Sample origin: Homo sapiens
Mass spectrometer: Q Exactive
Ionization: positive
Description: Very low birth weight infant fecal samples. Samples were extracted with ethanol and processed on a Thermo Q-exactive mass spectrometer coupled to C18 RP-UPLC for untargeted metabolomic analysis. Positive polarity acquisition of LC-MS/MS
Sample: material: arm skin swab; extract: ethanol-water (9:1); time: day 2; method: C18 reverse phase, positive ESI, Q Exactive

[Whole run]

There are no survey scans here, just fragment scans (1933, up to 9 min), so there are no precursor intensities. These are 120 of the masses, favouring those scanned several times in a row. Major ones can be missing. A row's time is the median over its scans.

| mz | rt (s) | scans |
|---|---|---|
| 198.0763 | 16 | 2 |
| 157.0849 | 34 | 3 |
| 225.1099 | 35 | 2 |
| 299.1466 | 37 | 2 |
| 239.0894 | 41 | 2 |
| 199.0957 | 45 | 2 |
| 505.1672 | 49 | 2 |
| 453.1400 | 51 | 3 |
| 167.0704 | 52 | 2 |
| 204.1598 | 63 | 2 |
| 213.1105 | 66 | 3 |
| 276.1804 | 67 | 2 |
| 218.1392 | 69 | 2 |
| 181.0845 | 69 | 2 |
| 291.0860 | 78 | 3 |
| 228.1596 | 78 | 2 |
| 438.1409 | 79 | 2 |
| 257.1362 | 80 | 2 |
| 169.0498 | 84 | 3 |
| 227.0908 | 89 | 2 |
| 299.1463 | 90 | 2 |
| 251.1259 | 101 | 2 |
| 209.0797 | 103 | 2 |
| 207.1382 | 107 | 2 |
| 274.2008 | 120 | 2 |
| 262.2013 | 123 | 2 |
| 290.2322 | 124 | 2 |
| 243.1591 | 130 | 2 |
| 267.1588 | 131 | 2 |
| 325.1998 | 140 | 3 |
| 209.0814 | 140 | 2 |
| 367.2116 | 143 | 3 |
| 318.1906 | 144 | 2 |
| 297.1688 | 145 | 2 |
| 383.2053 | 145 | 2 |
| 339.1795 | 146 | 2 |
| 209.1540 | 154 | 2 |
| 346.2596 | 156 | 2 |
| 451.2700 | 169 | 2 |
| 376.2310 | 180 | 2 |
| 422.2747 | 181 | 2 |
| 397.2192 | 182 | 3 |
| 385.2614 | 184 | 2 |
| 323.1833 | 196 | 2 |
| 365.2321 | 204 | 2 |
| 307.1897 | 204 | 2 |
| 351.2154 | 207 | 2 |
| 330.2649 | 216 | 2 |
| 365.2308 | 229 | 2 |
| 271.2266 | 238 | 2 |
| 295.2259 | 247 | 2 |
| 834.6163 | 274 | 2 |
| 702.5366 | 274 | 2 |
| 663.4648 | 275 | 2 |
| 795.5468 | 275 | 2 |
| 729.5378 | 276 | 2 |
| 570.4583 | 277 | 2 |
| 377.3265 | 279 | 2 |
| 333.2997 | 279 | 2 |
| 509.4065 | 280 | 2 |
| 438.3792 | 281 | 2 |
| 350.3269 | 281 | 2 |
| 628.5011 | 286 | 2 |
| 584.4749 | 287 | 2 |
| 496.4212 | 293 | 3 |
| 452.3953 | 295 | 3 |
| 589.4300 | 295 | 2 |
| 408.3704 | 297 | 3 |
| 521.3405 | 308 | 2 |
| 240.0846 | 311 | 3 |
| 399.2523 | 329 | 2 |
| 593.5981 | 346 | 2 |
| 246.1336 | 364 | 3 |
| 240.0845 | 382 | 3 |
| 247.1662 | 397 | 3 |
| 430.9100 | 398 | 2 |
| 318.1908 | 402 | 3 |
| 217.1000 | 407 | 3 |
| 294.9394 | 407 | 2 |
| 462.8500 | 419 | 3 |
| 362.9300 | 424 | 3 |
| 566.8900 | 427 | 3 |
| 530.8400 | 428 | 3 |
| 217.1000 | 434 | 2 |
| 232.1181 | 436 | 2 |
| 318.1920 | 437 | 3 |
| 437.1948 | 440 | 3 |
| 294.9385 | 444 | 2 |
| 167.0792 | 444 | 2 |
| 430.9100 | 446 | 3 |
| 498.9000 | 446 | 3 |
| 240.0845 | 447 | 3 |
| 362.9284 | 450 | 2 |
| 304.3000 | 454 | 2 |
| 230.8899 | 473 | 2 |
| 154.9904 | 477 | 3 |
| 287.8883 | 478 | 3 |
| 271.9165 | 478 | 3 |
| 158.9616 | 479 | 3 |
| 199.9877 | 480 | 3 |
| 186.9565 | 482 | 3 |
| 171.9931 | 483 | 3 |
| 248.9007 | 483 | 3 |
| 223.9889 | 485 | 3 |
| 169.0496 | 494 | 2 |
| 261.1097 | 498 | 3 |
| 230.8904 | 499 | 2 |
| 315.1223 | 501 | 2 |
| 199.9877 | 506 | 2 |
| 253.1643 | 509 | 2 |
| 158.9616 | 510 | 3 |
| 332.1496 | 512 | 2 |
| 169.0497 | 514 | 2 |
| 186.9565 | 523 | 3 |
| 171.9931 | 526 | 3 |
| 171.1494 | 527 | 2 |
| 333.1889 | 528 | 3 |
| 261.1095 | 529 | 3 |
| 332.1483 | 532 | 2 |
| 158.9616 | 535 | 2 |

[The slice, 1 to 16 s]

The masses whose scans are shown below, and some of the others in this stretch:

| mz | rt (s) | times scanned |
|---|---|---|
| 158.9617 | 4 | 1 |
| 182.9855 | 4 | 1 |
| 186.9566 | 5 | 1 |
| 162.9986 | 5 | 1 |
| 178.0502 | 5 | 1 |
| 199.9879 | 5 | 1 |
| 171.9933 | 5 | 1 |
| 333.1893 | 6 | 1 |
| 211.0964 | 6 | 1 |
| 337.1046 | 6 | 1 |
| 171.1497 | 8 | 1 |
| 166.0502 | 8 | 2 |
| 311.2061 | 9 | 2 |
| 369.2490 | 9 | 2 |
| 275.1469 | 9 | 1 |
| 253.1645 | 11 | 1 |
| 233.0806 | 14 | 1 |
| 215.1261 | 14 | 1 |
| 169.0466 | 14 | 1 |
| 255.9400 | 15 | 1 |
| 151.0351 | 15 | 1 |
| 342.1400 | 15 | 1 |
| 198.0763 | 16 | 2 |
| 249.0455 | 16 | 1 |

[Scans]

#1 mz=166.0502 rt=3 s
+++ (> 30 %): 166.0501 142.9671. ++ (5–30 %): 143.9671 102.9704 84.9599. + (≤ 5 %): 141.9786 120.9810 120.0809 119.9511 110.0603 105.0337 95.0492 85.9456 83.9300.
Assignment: Tentative composition C8H8NO3+. Much of the strong signal is not assigned to this ion.

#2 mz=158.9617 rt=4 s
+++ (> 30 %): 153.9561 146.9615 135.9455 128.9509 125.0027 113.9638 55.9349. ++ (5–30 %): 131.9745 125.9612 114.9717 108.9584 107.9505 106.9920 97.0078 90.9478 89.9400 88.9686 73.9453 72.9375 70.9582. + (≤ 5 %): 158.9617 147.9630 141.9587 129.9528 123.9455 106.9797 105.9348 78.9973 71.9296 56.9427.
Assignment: Reads as salt cluster ion. Confidence 0.80.

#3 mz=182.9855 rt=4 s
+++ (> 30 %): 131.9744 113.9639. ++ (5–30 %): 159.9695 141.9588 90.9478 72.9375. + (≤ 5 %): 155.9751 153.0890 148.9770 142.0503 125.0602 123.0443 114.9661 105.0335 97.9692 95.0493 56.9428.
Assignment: Reads as inorganic or metal-containing ion. Confidence 0.80.

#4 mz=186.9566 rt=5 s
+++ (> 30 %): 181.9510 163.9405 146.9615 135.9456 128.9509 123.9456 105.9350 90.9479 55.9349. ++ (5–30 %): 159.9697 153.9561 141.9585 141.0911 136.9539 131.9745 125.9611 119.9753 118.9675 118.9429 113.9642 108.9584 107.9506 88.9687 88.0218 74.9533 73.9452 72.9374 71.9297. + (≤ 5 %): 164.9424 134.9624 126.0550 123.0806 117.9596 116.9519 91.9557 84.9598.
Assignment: Reads as inorganic or metal-containing ion. Confidence 0.80.

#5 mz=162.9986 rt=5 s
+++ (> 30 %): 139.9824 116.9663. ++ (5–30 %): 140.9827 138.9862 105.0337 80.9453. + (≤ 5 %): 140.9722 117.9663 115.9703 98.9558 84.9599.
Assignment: Reads as inorganic or metal-containing ion. Confidence 0.80.

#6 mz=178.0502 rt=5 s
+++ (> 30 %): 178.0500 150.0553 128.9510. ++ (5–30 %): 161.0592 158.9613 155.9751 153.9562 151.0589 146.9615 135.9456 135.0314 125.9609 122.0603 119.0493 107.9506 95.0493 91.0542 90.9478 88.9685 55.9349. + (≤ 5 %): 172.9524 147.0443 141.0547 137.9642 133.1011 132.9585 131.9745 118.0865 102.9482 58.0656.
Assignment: Tentative composition C9H8NO3+.

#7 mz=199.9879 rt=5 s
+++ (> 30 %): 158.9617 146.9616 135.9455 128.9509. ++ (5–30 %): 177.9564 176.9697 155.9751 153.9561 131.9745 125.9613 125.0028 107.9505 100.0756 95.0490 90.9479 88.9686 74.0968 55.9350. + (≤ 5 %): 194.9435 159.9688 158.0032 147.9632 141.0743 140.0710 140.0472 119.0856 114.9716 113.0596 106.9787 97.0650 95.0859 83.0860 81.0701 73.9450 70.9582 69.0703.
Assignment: Reads as inorganic or metal-containing ion. Confidence 0.80.

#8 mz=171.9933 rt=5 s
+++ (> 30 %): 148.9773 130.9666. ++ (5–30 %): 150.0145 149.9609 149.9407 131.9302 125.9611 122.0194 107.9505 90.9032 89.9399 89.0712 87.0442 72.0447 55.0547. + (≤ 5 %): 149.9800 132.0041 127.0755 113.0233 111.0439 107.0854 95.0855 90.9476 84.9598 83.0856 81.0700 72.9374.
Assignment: Reads as inorganic or metal-containing ion. Confidence 0.80.

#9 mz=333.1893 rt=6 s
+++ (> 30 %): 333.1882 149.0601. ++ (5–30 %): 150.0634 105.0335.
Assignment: Tentative composition C14H30NaO7+. Another ion of the same compound would help confirm this. Confidence 0.64.
Peak assignments:
- 333.1882: C14H30NaO7+ (precursor)
- 149.0601: C9H9O2+
- 105.0335: C7H5O+

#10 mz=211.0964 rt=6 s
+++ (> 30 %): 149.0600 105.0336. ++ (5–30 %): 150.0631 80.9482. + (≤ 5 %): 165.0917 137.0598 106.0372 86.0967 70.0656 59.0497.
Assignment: [M+H]+ of C11H14O4; a weak lead is 2-(2-Hydroxyethoxy)ethyl benzoate, O=C(OCCOCCO)c1ccccc1 or something close to it. Confidence 0.52.
Peak assignments:
- 149.0600: C9H9O2+ (loss of C2H6O2)
- 105.0336: C7H5O+
Candidates for C11H14O4 [M+H]+, with the chance of each:
- 2-(2-Hydroxyethoxy)ethyl benzoate, O=C(OCCOCCO)c1ccccc1, p=44%
- none of these, p=56%

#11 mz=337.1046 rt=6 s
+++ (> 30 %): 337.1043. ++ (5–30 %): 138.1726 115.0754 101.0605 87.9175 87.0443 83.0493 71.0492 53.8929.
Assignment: Likely Diethylene glycol dibenzoate, O=C(OCCOCCOC(=O)c1ccccc1)c1ccccc1 (C18H18O5, [M+Na]+). Another ion of the same compound would help confirm this. Confidence 0.77.
Peak assignments:
- 337.1043: C18H18NaO5+ (precursor)
- 115.0754: C6H11O2+
- 101.0605: C5H9O2+
- 87.0443: C4H7O2+
- 83.0493: C5H7O+
- 71.0492: C4H7O+

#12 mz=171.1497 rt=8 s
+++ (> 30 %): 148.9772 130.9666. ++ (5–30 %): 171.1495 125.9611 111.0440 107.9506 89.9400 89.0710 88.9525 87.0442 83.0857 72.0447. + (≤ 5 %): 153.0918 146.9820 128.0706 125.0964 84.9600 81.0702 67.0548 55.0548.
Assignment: Tentative composition C9H19N2O+. Much of the strong signal is not assigned to this ion.

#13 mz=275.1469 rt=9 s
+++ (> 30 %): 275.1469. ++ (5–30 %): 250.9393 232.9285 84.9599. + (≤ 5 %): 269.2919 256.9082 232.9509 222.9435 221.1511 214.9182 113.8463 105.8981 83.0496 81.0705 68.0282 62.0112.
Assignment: Composition C11H24NaO6+; not identified further. Another ion of the same compound would help confirm this.

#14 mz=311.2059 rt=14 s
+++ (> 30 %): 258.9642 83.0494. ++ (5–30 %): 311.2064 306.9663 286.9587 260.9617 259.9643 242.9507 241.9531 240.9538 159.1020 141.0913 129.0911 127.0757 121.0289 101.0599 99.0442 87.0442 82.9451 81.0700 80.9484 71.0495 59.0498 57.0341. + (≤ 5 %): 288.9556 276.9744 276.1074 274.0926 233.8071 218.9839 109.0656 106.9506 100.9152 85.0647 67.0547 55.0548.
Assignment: Tentative composition C14H31O7+. Confidence 0.64.
Peak assignments:
- 311.2064: C14H31O7+ (precursor)
- 159.1020: C8H15O3+
- 141.0913: C8H13O2+
- 129.0911: C7H13O2+
- 127.0757: C7H11O2+
- 121.0289: C7H5O2+
- 101.0599: C5H9O2+
- 99.0442: C5H7O2+
- 87.0442: C4H7O2+
- 85.0647: C5H9O+
- 83.0494: C5H7O+
- 81.0700: C6H9+
- 71.0495: C4H7O+
- 59.0498: C3H7O+
- 57.0341: C3H5O+
- 55.0548: C4H7+
Candidates for C14H30O7 [M+H]+, with the chance of each:
- CC(O)COCC(CO)(COCC(C)O)COCC(C)O, p=14%
- none of these, p=86%

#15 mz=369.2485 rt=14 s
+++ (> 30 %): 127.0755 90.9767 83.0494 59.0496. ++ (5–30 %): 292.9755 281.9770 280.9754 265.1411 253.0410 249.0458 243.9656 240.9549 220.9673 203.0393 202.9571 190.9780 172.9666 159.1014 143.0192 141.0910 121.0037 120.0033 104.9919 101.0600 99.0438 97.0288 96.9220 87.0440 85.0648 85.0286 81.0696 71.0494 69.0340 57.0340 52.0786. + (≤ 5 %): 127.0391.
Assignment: Tentative composition C17H37O8+. Confidence 0.63.
Peak assignments:
- 159.1014: C8H15O3+
- 141.0910: C8H13O2+
- 127.0755: C7H11O2+
- 127.0391: C6H7O3+
- 101.0600: C5H9O2+
- 99.0438: C5H7O2+
- 97.0288: C5H5O2+
- 87.0440: C4H7O2+
- 85.0648: C5H9O+
- 85.0286: C4H5O2+
- 83.0494: C5H7O+
- 81.0696: C6H9+
- 71.0494: C4H7O+
- 69.0340: C4H5O+
- 59.0496: C3H7O+
- 57.0340: C3H5O+
Candidates for C17H36O8 [M+H]+, with the chance of each:
- OCCCOCC(COCCCO)(COCCCO)COCCCO, p=38%
- pentaerythritol propoxylate (5/4 PO/OH), CC(O)COCC(COCC(C)O)(COCC(C)O)COCC(C)O, p=9%
- CCC(O)COCC(OC)C(O)C(O)C(COCC(CC)OC)OC, p=5%
- none of these, p=48%

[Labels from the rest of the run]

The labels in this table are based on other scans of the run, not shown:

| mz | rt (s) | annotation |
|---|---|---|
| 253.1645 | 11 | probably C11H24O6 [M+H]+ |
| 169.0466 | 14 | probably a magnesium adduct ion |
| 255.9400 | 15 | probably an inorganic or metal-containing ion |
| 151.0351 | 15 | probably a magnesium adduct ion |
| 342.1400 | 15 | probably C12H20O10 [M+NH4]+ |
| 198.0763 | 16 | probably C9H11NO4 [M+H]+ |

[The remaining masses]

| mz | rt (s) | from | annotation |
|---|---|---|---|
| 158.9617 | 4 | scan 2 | probably a salt cluster ion |
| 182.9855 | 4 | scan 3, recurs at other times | probably an inorganic or metal-containing ion (perhaps background, or a peak's tail) |
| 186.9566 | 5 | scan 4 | probably an inorganic or metal-containing ion |
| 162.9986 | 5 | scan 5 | probably an inorganic or metal-containing ion |
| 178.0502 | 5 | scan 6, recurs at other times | tentatively C9H8NO3+ (perhaps background, or a peak's tail) |
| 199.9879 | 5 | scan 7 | probably an inorganic or metal-containing ion |
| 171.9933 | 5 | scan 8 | probably an inorganic or metal-containing ion |
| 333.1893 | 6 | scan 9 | tentatively C14H30NaO7+ |
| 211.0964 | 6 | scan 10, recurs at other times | tentatively 2-(2-Hydroxyethoxy)ethyl benzoate or an isomer, C11H14O4 [M+H]+, usually a lab contaminant (perhaps background, or a peak's tail) |
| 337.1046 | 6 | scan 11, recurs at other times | likely Diethylene glycol dibenzoate, C18H18O5 [M+Na]+, usually a lab contaminant (perhaps background, or a peak's tail) |
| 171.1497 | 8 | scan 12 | tentatively C9H19N2O+ (the spectrum may be mixed) |
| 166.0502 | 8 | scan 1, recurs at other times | tentatively C8H8NO3+ (the spectrum may be mixed) (perhaps background, or a peak's tail) |
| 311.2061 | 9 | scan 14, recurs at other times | tentatively C14H31O7+ (perhaps background, or a peak's tail) |
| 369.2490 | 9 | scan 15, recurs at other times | tentatively C17H37O8+ (perhaps background, or a peak's tail) |
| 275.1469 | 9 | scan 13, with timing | probably [M+Na]+ of the molecule that gives 253.1645 (C11H24O6) |
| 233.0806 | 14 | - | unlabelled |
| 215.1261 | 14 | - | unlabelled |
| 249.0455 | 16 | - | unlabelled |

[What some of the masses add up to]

- At 11 s, 2 masses probably come from one molecule, C11H24O6: 253.1645 [M+H]+ and 275.1469 [M+Na]+.